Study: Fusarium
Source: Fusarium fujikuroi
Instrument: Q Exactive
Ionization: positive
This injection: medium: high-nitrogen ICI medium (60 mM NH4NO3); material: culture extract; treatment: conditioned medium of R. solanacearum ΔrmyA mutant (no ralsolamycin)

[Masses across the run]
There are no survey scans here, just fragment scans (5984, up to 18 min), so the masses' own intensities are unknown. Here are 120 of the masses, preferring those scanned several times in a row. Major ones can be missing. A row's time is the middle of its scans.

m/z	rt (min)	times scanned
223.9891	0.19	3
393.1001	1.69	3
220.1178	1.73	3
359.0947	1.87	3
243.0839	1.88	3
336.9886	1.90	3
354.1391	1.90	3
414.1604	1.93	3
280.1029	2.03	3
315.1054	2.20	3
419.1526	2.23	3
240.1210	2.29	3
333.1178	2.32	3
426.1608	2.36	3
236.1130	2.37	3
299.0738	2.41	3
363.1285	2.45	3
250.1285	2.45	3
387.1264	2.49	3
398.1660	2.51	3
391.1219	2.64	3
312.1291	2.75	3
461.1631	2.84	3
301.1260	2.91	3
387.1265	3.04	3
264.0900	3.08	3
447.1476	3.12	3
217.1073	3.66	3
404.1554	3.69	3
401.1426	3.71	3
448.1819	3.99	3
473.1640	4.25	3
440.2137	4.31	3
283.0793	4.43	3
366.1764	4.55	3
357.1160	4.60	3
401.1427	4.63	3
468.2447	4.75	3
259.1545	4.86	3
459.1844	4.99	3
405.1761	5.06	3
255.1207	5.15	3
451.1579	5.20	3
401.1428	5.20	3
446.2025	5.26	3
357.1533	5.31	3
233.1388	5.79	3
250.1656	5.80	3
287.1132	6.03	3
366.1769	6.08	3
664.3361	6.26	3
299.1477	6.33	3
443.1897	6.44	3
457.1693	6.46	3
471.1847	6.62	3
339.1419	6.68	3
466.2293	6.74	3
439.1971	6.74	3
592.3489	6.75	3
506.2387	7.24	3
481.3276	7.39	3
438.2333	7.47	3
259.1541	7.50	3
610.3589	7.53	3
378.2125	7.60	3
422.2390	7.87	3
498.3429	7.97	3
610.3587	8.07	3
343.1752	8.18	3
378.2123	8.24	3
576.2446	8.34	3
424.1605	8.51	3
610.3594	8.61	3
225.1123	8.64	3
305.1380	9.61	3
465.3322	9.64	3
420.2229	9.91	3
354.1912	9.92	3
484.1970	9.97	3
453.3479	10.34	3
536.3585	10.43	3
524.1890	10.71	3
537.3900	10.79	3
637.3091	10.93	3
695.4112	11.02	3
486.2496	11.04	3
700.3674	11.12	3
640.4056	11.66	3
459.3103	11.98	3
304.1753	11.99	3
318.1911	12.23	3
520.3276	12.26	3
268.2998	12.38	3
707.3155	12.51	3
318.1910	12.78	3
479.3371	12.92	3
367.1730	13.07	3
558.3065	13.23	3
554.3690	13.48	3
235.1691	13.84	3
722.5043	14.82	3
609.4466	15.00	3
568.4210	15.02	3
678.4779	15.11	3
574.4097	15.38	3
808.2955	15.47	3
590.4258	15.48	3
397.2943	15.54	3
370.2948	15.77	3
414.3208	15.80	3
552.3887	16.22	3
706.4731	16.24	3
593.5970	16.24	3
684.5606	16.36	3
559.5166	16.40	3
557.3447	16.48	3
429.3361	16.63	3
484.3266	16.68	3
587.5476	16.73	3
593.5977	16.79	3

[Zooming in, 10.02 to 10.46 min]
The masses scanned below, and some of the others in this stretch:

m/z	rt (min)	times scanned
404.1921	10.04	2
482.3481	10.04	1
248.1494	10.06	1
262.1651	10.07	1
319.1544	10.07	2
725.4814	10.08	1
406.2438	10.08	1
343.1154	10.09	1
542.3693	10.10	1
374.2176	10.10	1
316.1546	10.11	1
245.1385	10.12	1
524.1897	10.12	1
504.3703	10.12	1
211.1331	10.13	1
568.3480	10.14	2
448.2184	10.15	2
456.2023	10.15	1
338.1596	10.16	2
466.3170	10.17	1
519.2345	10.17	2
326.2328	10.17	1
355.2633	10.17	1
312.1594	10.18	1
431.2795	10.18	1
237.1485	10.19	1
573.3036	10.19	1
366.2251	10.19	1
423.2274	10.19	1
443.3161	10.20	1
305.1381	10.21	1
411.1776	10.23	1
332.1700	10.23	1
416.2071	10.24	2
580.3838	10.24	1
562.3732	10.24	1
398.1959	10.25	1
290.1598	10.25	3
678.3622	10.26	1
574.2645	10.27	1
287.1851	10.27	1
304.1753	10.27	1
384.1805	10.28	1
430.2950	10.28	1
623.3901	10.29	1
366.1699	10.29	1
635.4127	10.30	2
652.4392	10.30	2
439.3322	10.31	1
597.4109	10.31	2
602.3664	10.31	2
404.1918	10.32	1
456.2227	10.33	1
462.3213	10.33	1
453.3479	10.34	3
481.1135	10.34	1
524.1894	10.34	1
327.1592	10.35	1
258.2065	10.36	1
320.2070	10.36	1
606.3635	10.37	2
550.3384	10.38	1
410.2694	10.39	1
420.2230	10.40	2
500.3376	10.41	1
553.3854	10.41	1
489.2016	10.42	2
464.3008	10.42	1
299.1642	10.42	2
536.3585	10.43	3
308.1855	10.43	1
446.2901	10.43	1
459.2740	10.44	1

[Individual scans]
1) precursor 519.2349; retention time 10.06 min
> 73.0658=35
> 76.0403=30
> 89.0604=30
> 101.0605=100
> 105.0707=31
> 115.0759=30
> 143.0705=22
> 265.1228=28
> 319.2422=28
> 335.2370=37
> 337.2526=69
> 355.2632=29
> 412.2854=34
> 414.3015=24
By mass alone: 105.0707 C8H9+, 101.0605 C5H9O2+, 89.0604 C4H9O2+, 76.0403 C2H6NO2+, 73.0658 C4H9O+. Often a marker: 89.0604 (polyethylene glycol unit); isomers are possible. Formula: undetermined. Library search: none.

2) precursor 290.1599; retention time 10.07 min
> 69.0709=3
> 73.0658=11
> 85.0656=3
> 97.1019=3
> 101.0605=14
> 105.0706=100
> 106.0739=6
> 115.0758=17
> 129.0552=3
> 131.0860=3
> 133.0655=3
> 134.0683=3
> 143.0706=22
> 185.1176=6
Likely formula C13H20O6 ([M+NH4]+, ion C13H24NO6+).
Fragment ions: 73.0658 C4H9O+; 101.0605 C5H9O2+; 105.0706 C8H9+; 115.0758 C6H11O2+; 185.1176 C10H17O3+

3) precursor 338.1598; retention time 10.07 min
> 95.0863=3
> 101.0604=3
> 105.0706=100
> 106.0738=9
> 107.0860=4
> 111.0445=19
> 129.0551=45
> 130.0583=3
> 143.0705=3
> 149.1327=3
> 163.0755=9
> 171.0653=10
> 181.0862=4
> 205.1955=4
Likely formula C17H20O6 ([M+NH4]+, ion C17H24NO6+).
Fragment ions: 105.0706 C8H9+; 111.0445 C6H7O2+; 129.0551 C6H9O3+; 163.0755 C10H11O2+; 171.0653 C8H11O4+

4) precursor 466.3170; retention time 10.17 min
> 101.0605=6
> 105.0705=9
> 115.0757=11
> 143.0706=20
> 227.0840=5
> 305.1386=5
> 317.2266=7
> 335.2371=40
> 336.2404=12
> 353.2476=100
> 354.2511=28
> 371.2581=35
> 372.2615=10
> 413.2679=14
Likely formula C26H40O6 ([M+NH4]+, ion C26H44NO6+). Likely class: Steroids and steroid derivatives.
Fragment ions: 101.0605 C5H9O2+; 105.0705 C8H9+; 115.0757 C6H11O2+; 317.2266 C24H29+; 335.2371 C24H31O+; 353.2476 C24H33O2+; 371.2581 C24H35O3+; 413.2679 C26H37O4+

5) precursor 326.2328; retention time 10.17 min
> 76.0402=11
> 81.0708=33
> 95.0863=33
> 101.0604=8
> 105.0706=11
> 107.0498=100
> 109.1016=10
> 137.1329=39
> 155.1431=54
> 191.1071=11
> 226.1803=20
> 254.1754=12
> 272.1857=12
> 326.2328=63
Likely formula C18H31NO4 ([M+H]+, ion C18H32NO4+).
Fragment ions: 76.0402 C2H6NO2+; 81.0708 C6H9+; 95.0863 C7H11+; 101.0604 C5H9O2+; 105.0706 C8H9+; 107.0498 C7H7O+; 109.1016 C8H13+; 137.1329 C10H17+; 155.1431 C10H19O+; 226.1803 C13H24NO2+; 254.1754 C14H24NO3+; 272.1857 C14H26NO4+; 326.2328 C18H32NO4+ (precursor)

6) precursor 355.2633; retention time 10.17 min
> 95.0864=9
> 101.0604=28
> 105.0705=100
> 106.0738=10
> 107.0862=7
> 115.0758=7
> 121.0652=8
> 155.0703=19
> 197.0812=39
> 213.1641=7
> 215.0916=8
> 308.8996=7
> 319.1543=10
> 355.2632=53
Likely formula C24H38O4 ([M+H-2H2O]+, ion C24H35O2+).
Fragment ions: 95.0864 C7H11+; 101.0604 C5H9O2+; 105.0705 C8H9+; 107.0862 C8H11+; 115.0758 C6H11O2+; 121.0652 C8H9O+; 213.1641 C16H21+; 355.2632 C24H35O2+ (precursor)

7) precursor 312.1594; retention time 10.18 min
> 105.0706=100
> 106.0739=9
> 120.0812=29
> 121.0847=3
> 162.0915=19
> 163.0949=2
Likely formula C19H21NO3 ([M+H]+, ion C19H22NO3+). Likely class: Carboxylic acids and derivatives.
Fragment ions: 105.0706 C8H9+; 120.0812 C8H10N+; 162.0915 C10H12NO+
Candidates for C19H21NO3 [M+H]+, with the chance of each: CC(=O)NC(Cc1ccccc1)C(=O)OCCc1ccccc1 (in silico), p=0.14; not listed, p=0.86

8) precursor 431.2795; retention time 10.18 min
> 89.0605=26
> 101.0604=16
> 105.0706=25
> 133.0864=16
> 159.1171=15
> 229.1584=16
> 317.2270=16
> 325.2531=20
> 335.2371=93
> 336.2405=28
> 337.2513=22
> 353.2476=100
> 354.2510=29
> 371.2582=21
Elutes with scan 4, and the two masses fit one molecule, C26H40O6, as [M+NH4]+ there and [M+H-H2O]+ here. The ion is then C26H39O5+.
Fragment ions: 101.0604 C5H9O2+; 105.0706 C8H9+; 159.1171 C12H15+; 229.1584 C16H21O+; 317.2270 C24H29+; 325.2531 C23H33O+; 335.2371 C24H31O+; 353.2476 C24H33O2+; 371.2582 C24H35O3+

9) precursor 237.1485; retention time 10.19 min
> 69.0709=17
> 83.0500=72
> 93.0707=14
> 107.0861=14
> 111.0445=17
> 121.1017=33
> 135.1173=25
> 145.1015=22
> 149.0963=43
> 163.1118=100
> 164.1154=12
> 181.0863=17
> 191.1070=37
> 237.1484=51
Composition C14H21O3+; not identified further.
Fragment ions: 69.0709 C5H9+; 83.0500 C5H7O+; 93.0707 C7H9+; 107.0861 C8H11+; 111.0445 C6H7O2+; 121.1017 C9H13+; 135.1173 C10H15+; 145.1015 C11H13+; 149.0963 C10H13O+; 163.1118 C11H15O+; 181.0863 C10H13O3+; 191.1070 C12H15O2+; 237.1484 C14H21O3+ (precursor)

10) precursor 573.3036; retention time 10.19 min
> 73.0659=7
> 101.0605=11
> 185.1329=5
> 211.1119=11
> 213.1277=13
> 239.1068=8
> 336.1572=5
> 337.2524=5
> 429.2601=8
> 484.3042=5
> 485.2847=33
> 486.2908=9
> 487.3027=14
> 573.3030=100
Tentative composition C30H46NaO9+. This ion alone may not settle the call.
Fragment ions: 73.0659 C4H9O+; 101.0605 C5H9O2+; 185.1329 C14H17+; 211.1119 C15H15O+; 213.1277 C15H17O+; 429.2601 C24H38NaO5+; 487.3027 C27H44NaO6+; 573.3030 C30H46NaO9+ (precursor)

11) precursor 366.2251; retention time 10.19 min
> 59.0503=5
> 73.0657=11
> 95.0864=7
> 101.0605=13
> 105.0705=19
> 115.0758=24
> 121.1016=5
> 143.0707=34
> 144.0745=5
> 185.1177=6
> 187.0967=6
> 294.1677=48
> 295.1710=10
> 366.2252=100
By mass alone: 121.1016 C9H13+, 105.0705 C8H9+, 101.0605 C5H9O2+, 95.0864 C7H11+, 73.0657 C4H9O+, 59.0503 C3H7O+. Formula: undetermined. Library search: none.

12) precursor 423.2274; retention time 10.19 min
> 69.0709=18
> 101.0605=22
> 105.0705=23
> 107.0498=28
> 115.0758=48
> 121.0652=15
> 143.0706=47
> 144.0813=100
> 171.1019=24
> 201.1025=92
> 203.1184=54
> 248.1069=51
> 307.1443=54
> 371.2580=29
Likely formula C25H30N2O4 ([M+H]+, ion C25H31N2O4+).
Fragment ions: 69.0709 C5H9+; 101.0605 C5H9O2+; 105.0705 C8H9+; 107.0498 C7H7O+; 115.0758 C6H11O2+; 121.0652 C8H9O+; 144.0813 C10H10N+; 171.1019 C9H15O3+; 201.1025 C12H13N2O+; 203.1184 C12H15N2O+; 248.1069 C17H14NO+; 307.1443 C19H19N2O2+

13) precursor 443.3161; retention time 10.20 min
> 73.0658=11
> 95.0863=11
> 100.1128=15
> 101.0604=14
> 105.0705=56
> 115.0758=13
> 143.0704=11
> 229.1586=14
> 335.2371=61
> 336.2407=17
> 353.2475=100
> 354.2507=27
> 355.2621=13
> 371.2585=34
Tentative composition C28H43O4+.
Fragment ions: 73.0658 C4H9O+; 95.0863 C7H11+; 101.0604 C5H9O2+; 105.0705 C8H9+; 115.0758 C6H11O2+; 229.1586 C16H21O+; 353.2475 C24H33O2+; 371.2585 C24H35O3+

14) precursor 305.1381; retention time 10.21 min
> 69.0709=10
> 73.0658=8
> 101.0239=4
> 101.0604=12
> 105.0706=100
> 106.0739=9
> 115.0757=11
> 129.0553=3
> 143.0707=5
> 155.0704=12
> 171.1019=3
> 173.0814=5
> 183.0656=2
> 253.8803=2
Likely formula C17H20O5 ([M+H]+, ion C17H21O5+).
Fragment ions: 69.0709 C5H9+; 73.0658 C4H9O+; 101.0604 C5H9O2+; 105.0706 C8H9+; 115.0757 C6H11O2+; 155.0704 C8H11O3+; 173.0814 C8H13O4+

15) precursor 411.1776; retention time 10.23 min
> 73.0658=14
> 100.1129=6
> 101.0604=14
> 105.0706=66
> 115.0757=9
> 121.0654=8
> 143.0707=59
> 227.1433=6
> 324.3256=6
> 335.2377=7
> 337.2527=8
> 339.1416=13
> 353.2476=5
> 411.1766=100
Tentative composition C22H28NaO6+.
Fragment ions: 73.0658 C4H9O+; 101.0604 C5H9O2+; 105.0706 C8H9+; 115.0757 C6H11O2+; 121.0654 C8H9O+; 227.1433 C16H19O+; 411.1766 C22H28NaO6+ (precursor)

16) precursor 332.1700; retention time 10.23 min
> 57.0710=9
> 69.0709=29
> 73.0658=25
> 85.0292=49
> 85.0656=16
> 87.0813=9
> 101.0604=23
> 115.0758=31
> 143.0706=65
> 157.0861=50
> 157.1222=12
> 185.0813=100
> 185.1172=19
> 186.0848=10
Likely formula C15H22O7 ([M+NH4]+, ion C15H26NO7+).
Fragment ions: 57.0710 C4H9+; 69.0709 C5H9+; 73.0658 C4H9O+; 85.0292 C4H5O2+; 85.0656 C5H9O+; 87.0813 C5H11O+; 101.0604 C5H9O2+; 115.0758 C6H11O2+; 157.0861 C8H13O3+; 157.1222 C9H17O2+; 185.0813 C9H13O4+; 185.1172 C10H17O3+

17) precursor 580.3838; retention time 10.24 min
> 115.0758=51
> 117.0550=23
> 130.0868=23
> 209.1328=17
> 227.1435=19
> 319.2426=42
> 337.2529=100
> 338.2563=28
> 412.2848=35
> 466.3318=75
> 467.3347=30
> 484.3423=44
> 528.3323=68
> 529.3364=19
Likely formula C32H53NO8 ([M+H]+, ion C32H54NO8+). Likely class: Steroids and steroid derivatives.
Fragment ions: 115.0758 C6H11O2+; 117.0550 C5H9O3+; 130.0868 C6H12NO2+; 209.1328 C16H17+; 227.1435 C16H19O+; 412.2848 C23H40O6+•; 466.3318 C30H44NO3+; 484.3423 C30H46NO4+; 528.3323 C31H46NO6+

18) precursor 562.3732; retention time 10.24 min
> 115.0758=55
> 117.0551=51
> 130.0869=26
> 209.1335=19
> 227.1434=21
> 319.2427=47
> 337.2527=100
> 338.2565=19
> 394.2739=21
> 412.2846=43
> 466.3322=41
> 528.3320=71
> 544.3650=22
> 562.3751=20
Elutes with scan 17, and together they fit one molecule, C32H53NO8, as [M+H]+ there and [M+H-H2O]+ here. The ion is then C32H52NO7+.
Fragment ions: 115.0758 C6H11O2+; 117.0551 C5H9O3+; 130.0869 C6H12NO2+; 209.1335 C16H17+; 227.1434 C16H19O+; 337.2527 C24H33O+; 394.2739 C23H38O5+•; 412.2846 C26H38NO3+; 466.3322 C30H44NO3+; 528.3320 C31H46NO6+; 544.3650 C32H50NO6+; 562.3751 C32H52NO7+ (precursor)

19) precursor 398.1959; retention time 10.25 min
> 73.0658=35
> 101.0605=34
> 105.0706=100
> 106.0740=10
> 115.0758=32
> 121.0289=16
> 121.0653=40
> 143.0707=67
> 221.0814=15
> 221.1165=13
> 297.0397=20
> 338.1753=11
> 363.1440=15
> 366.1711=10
Tentative composition C23H28NO5+.
Fragment ions: 73.0658 C4H9O+; 101.0605 C5H9O2+; 105.0706 C8H9+; 115.0758 C6H11O2+; 121.0289 C7H5O2+; 121.0653 C8H9O+; 221.0814 C12H13O4+; 338.1753 C21H24NO3+; 366.1711 C22H24NO4+

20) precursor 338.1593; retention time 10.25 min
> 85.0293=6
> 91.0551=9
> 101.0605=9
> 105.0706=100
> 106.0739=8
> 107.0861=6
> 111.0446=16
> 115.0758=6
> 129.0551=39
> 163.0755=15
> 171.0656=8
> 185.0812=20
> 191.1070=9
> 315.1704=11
Tentative composition C17H24NO6+.
Fragment ions: 85.0293 C4H5O2+; 91.0551 C7H7+; 101.0605 C5H9O2+; 105.0706 C8H9+; 107.0861 C8H11+; 111.0446 C6H7O2+; 115.0758 C6H11O2+; 129.0551 C6H9O3+; 163.0755 C10H11O2+; 171.0656 C8H11O4+; 185.0812 C9H13O4+; 191.1070 C12H15O2+

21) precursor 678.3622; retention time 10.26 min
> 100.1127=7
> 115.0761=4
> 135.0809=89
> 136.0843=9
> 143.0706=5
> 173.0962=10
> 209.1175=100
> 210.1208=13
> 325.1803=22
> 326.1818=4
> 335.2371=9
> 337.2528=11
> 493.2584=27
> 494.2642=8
Tentatively CC(C)(c1ccc(OCC(O)CO)cc1)c1ccc(OCC(O)COc2ccc(C(C)(C)c3ccc(OCC(O)CO)cc3)cc2)cc1 (C39H48O9, [M+NH4]+). Likely class: Benzene and substituted derivatives.
Fragment ions: 115.0761 C6H11O2+; 135.0809 C9H11O+; 173.0962 C12H13O+; 209.1175 C12H17O3+; 325.1803 C21H25O3+; 335.2371 C24H31O+; 337.2528 C24H33O+; 493.2584 C30H37O6+
Candidates for C39H48O9 [M+NH4]+, with the chance of each: CC(C)(c1ccc(OCC(O)CO)cc1)c1ccc(OCC(O)COc2ccc(C(C)(C)c3ccc(OCC(O)CO)cc3)cc2)cc1, p=0.54; COC(O)COc1ccc(C(C)(C)c2ccc(OCC(O)COc3ccc(C(C)(C)c4ccc(OCC(O)OC)cc4)cc3)cc2)cc1, p=0.09; not listed, p=0.37

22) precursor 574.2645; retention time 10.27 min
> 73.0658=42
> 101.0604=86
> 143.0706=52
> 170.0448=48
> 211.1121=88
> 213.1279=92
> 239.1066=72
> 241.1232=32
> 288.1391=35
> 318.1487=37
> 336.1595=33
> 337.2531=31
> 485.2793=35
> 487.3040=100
Likely formula C30H39NO10 ([M+H]+, ion C30H40NO10+).
Fragment ions: 73.0658 C4H9O+; 101.0604 C5H9O2+; 170.0448 C7H8NO4+; 211.1121 C15H15O+; 213.1279 C15H17O+; 239.1066 C16H15O2+; 241.1232 C16H17O2+; 288.1391 C20H18NO+; 318.1487 C21H20NO2+; 336.1595 C21H22NO3+; 337.2531 C24H33O+; 485.2793 C28H39NO6+•

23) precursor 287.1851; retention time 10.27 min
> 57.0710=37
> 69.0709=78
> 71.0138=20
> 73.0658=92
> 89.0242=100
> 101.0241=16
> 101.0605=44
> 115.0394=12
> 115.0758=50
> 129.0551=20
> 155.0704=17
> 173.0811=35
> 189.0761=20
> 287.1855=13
Likely formula C15H26O5 ([M+H]+, ion C15H27O5+).
Fragment ions: 57.0710 C4H9+; 69.0709 C5H9+; 71.0138 C3H3O2+; 73.0658 C4H9O+; 89.0242 C3H5O3+; 101.0241 C4H5O3+; 101.0605 C5H9O2+; 115.0394 C5H7O3+; 115.0758 C6H11O2+; 129.0551 C6H9O3+; 155.0704 C8H11O3+; 173.0811 C8H13O4+; 189.0761 C8H13O5+; 287.1855 C15H27O5+ (precursor)

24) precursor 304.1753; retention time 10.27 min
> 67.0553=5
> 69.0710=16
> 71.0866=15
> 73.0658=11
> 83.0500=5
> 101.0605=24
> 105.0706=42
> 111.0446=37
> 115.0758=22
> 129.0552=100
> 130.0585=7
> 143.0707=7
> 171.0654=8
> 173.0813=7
Likely formula C14H22O6 ([M+NH4]+, ion C14H26NO6+).
Fragment ions: 67.0553 C5H7+; 69.0710 C5H9+; 71.0866 C5H11+; 73.0658 C4H9O+; 83.0500 C5H7O+; 101.0605 C5H9O2+; 105.0706 C8H9+; 111.0446 C6H7O2+; 115.0758 C6H11O2+; 129.0552 C6H9O3+; 171.0654 C8H11O4+; 173.0813 C8H13O4+

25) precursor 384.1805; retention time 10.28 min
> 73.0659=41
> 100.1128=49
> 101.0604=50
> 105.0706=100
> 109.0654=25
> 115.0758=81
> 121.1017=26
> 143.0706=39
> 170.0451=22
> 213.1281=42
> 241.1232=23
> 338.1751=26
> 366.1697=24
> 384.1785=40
Composition C22H26NO5+; not identified further.
Fragment ions: 73.0659 C4H9O+; 100.1128 C6H14N+; 101.0604 C5H9O2+; 105.0706 C8H9+; 109.0654 C7H9O+; 115.0758 C6H11O2+; 121.1017 C9H13+; 170.0451 C7H8NO4+; 213.1281 C15H17O+; 241.1232 C16H17O2+; 338.1751 C21H24NO3+; 366.1697 C22H24NO4+; 384.1785 C22H26NO5+ (precursor)

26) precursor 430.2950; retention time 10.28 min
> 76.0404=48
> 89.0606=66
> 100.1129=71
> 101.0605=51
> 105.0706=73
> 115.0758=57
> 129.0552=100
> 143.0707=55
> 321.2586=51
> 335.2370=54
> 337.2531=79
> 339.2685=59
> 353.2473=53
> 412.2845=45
Tentatively glycocholic acid, CC(CCC(=O)NCC(=O)O)C1CCC2C3C(O)CC4CC(O)CCC4(C)C3CC(O)C12C or a related isomer (C26H43NO6, [M+H-2H2O]+). Likely class: Steroids and steroid derivatives.
Fragment ions: 76.0404 C2H6NO2+; 100.1129 C6H14N+; 101.0605 C5H9O2+; 105.0706 C8H9+; 115.0758 C6H11O2+; 129.0552 C6H9O3+; 321.2586 C24H33+; 335.2370 C24H31O+; 337.2531 C24H33O+; 339.2685 C24H35O+; 353.2473 C24H33O2+; 412.2845 C26H38NO3+

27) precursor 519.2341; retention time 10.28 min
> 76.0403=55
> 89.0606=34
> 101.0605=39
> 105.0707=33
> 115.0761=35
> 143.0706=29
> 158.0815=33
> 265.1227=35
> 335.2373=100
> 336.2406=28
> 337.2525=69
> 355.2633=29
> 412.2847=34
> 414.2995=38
Tentative composition C26H35N2O9+. This ion alone may not settle the call.
Fragment ions: 76.0403 C2H6NO2+; 89.0606 C4H9O2+; 101.0605 C5H9O2+; 105.0707 C8H9+; 115.0761 C6H11O2+; 158.0815 C7H12NO3+; 265.1227 C18H17O2+; 335.2373 C24H31O+; 337.2525 C24H33O+; 355.2633 C24H35O2+

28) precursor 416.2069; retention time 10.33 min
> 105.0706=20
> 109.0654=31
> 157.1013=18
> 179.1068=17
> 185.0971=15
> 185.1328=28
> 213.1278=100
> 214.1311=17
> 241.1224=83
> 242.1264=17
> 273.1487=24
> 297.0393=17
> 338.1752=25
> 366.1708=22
Tentatively CC=C(C=C(C)C=C(C)C=CC=C(C)C(=O)C1C(=O)NC2(O)CCOC12)C(=O)OC or a related isomer (C23H29NO6, [M+H]+).
Fragment ions: 105.0706 C8H9+; 109.0654 C7H9O+; 157.1013 C12H13+; 179.1068 C11H15O2+; 185.0971 C13H13O+; 185.1328 C14H17+; 213.1278 C15H17O+; 241.1224 C16H17O2+; 273.1487 C17H21O3+; 338.1752 C21H24NO3+; 366.1708 C22H24NO4+
Candidates for C23H29NO6 [M+H]+, with the chance of each: CC=C(C=C(C)C=C(C)C=CC=C(C)C(=O)C1C(=O)NC2(O)CCOC12)C(=O)OC, p=0.26; not listed, p=0.74

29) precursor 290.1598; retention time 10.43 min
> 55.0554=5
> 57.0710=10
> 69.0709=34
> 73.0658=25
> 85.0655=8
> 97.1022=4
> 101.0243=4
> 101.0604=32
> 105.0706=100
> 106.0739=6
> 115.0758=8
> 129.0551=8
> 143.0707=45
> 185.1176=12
Likely formula C13H20O6 ([M+NH4]+, ion C13H24NO6+).
Fragment ions: 55.0554 C4H7+; 57.0710 C4H9+; 69.0709 C5H9+; 73.0658 C4H9O+; 85.0655 C5H9O+; 101.0243 C4H5O3+; 101.0604 C5H9O2+; 105.0706 C8H9+; 115.0758 C6H11O2+; 129.0551 C6H9O3+; 185.1176 C10H17O3+

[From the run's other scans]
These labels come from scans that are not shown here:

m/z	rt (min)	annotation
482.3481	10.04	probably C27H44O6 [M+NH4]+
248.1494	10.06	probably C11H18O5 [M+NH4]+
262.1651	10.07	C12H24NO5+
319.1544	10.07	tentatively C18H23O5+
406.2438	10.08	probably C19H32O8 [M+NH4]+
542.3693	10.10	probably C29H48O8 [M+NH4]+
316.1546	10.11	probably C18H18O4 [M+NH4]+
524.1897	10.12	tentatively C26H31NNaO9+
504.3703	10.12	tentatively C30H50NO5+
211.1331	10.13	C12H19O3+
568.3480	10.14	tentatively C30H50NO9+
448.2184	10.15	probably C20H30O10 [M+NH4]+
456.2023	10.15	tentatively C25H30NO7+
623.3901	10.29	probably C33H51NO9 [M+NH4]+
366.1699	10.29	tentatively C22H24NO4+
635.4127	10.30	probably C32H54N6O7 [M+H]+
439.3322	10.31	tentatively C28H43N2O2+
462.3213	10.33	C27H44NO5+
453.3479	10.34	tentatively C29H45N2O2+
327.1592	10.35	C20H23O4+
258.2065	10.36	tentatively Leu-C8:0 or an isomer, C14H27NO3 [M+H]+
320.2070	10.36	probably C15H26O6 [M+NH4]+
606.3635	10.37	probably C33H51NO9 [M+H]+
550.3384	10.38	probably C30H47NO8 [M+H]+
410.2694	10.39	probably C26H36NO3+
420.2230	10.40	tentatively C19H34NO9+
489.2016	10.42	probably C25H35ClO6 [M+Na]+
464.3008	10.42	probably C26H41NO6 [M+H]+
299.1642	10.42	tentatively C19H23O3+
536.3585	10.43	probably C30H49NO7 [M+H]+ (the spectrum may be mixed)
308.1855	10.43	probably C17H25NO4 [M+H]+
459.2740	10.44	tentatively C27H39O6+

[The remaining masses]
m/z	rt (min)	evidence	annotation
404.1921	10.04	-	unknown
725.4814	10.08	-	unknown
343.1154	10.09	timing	probably [M+Na]+ of the molecule that gives 338.1596 (C17H20O6)
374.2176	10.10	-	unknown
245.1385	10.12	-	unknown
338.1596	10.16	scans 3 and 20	probably C17H20O6 [M+NH4]+
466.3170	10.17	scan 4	probably C26H40O6 [M+NH4]+
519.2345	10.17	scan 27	tentatively C26H35N2O9+
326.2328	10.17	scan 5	probably C18H31NO4 [M+H]+
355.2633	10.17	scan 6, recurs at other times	probably C24H38O4 [M+H-2H2O]+ (perhaps background, or a peak's tail)
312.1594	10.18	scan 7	probably C19H21NO3 [M+H]+
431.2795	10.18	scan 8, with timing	probably [M+H-H2O]+ of the molecule that gives 466.3170 (C26H40O6)
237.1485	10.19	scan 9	C14H21O3+
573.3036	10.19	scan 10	tentatively C30H46NaO9+
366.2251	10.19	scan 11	unknown
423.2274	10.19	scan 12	probably C25H30N2O4 [M+H]+
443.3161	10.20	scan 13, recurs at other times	tentatively C28H43O4+ (perhaps background, or a peak's tail)
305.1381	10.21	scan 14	probably C17H20O5 [M+H]+
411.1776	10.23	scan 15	tentatively C22H28NaO6+
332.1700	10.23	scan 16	probably C15H22O7 [M+NH4]+
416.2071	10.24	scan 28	tentatively CC=C(C=C(C)C=C(C)C=CC=C(C)C(=O)C1C(=O)NC2(O)CCOC12)C(=O)OC or an isomer, C23H29NO6 [M+H]+
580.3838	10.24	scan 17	probably C32H53NO8 [M+H]+
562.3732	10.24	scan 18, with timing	probably [M+H-H2O]+ of the molecule that gives 580.3838 (C32H53NO8)
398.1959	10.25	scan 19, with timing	probably [M+H-H2O]+ of the molecule that gives 416.2071 (C23H29NO6)
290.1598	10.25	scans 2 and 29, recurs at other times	probably C13H20O6 [M+NH4]+ (perhaps background, or a peak's tail)
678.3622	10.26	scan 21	tentatively CC(C)(c1ccc(OCC(O)CO)cc1)c1ccc(OCC(O)COc2ccc(C(C)(C)c3ccc(OCC(O)CO)cc3)cc2)cc1, C39H48O9 [M+NH4]+, usually a lab contaminant
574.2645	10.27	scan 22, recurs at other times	probably C30H39NO10 [M+H]+ (perhaps background, or a peak's tail)
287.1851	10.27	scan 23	probably C15H26O5 [M+H]+
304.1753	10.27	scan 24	probably C14H22O6 [M+NH4]+
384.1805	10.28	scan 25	C22H26NO5+
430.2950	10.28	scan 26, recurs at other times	tentatively glycocholic acid or an isomer, C26H43NO6 [M+H-2H2O]+ (perhaps background, or a peak's tail)
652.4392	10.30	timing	probably [M+NH4]+ of the molecule that gives 635.4127 (C32H54N6O7)
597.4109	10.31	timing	probably [M+NH4]+ of the molecule that gives 580.3838 (C32H53NO8)
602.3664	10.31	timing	probably [M+Na]+ of the molecule that gives 580.3838 (C32H53NO8)
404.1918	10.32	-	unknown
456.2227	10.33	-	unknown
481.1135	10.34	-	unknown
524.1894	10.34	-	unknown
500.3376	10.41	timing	probably [M+H-2H2O]+ of the molecule that gives 536.3585 (C30H49NO7)
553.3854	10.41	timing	probably [M+NH4]+ of the molecule that gives 536.3585 (C30H49NO7)
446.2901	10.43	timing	probably [M+H-H2O]+ of the molecule that gives 464.3008 (C26H41NO6)

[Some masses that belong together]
- At 10.16 min, 2 masses probably come from one molecule, C17H20O6: 338.1596 [M+NH4]+ and 343.1154 [M+Na]+.
- At 10.17 min, 2 masses probably come from one molecule, C26H40O6: 466.3170 [M+NH4]+ and 431.2795 [M+H-H2O]+.
- At 10.24 min, 2 masses probably come from one molecule, tentatively CC=C(C=C(C)C=C(C)C=CC=C(C)C(=O)C1C(=O)NC2(O)CCOC12)C(=O)OC or an isomer (C23H29NO6): 416.2071 [M+H]+ and 398.1959 [M+H-H2O]+.
- At 10.24 min, 4 masses probably come from one molecule, C32H53NO8: 580.3838 [M+H]+, 602.3664 [M+Na]+, 597.4109 [M+NH4]+ and 562.3732 [M+H-H2O]+.
- At 10.30 min, 2 masses probably come from one molecule, C32H54N6O7: 635.4127 [M+H]+ and 652.4392 [M+NH4]+.
- At 10.42 min, 2 masses probably come from one molecule, C26H41NO6: 464.3008 [M+H]+ and 446.2901 [M+H-H2O]+.
- At 10.43 min, 3 masses probably come from one molecule, C30H49NO7: 536.3585 [M+H]+, 553.3854 [M+NH4]+ and 500.3376 [M+H-2H2O]+.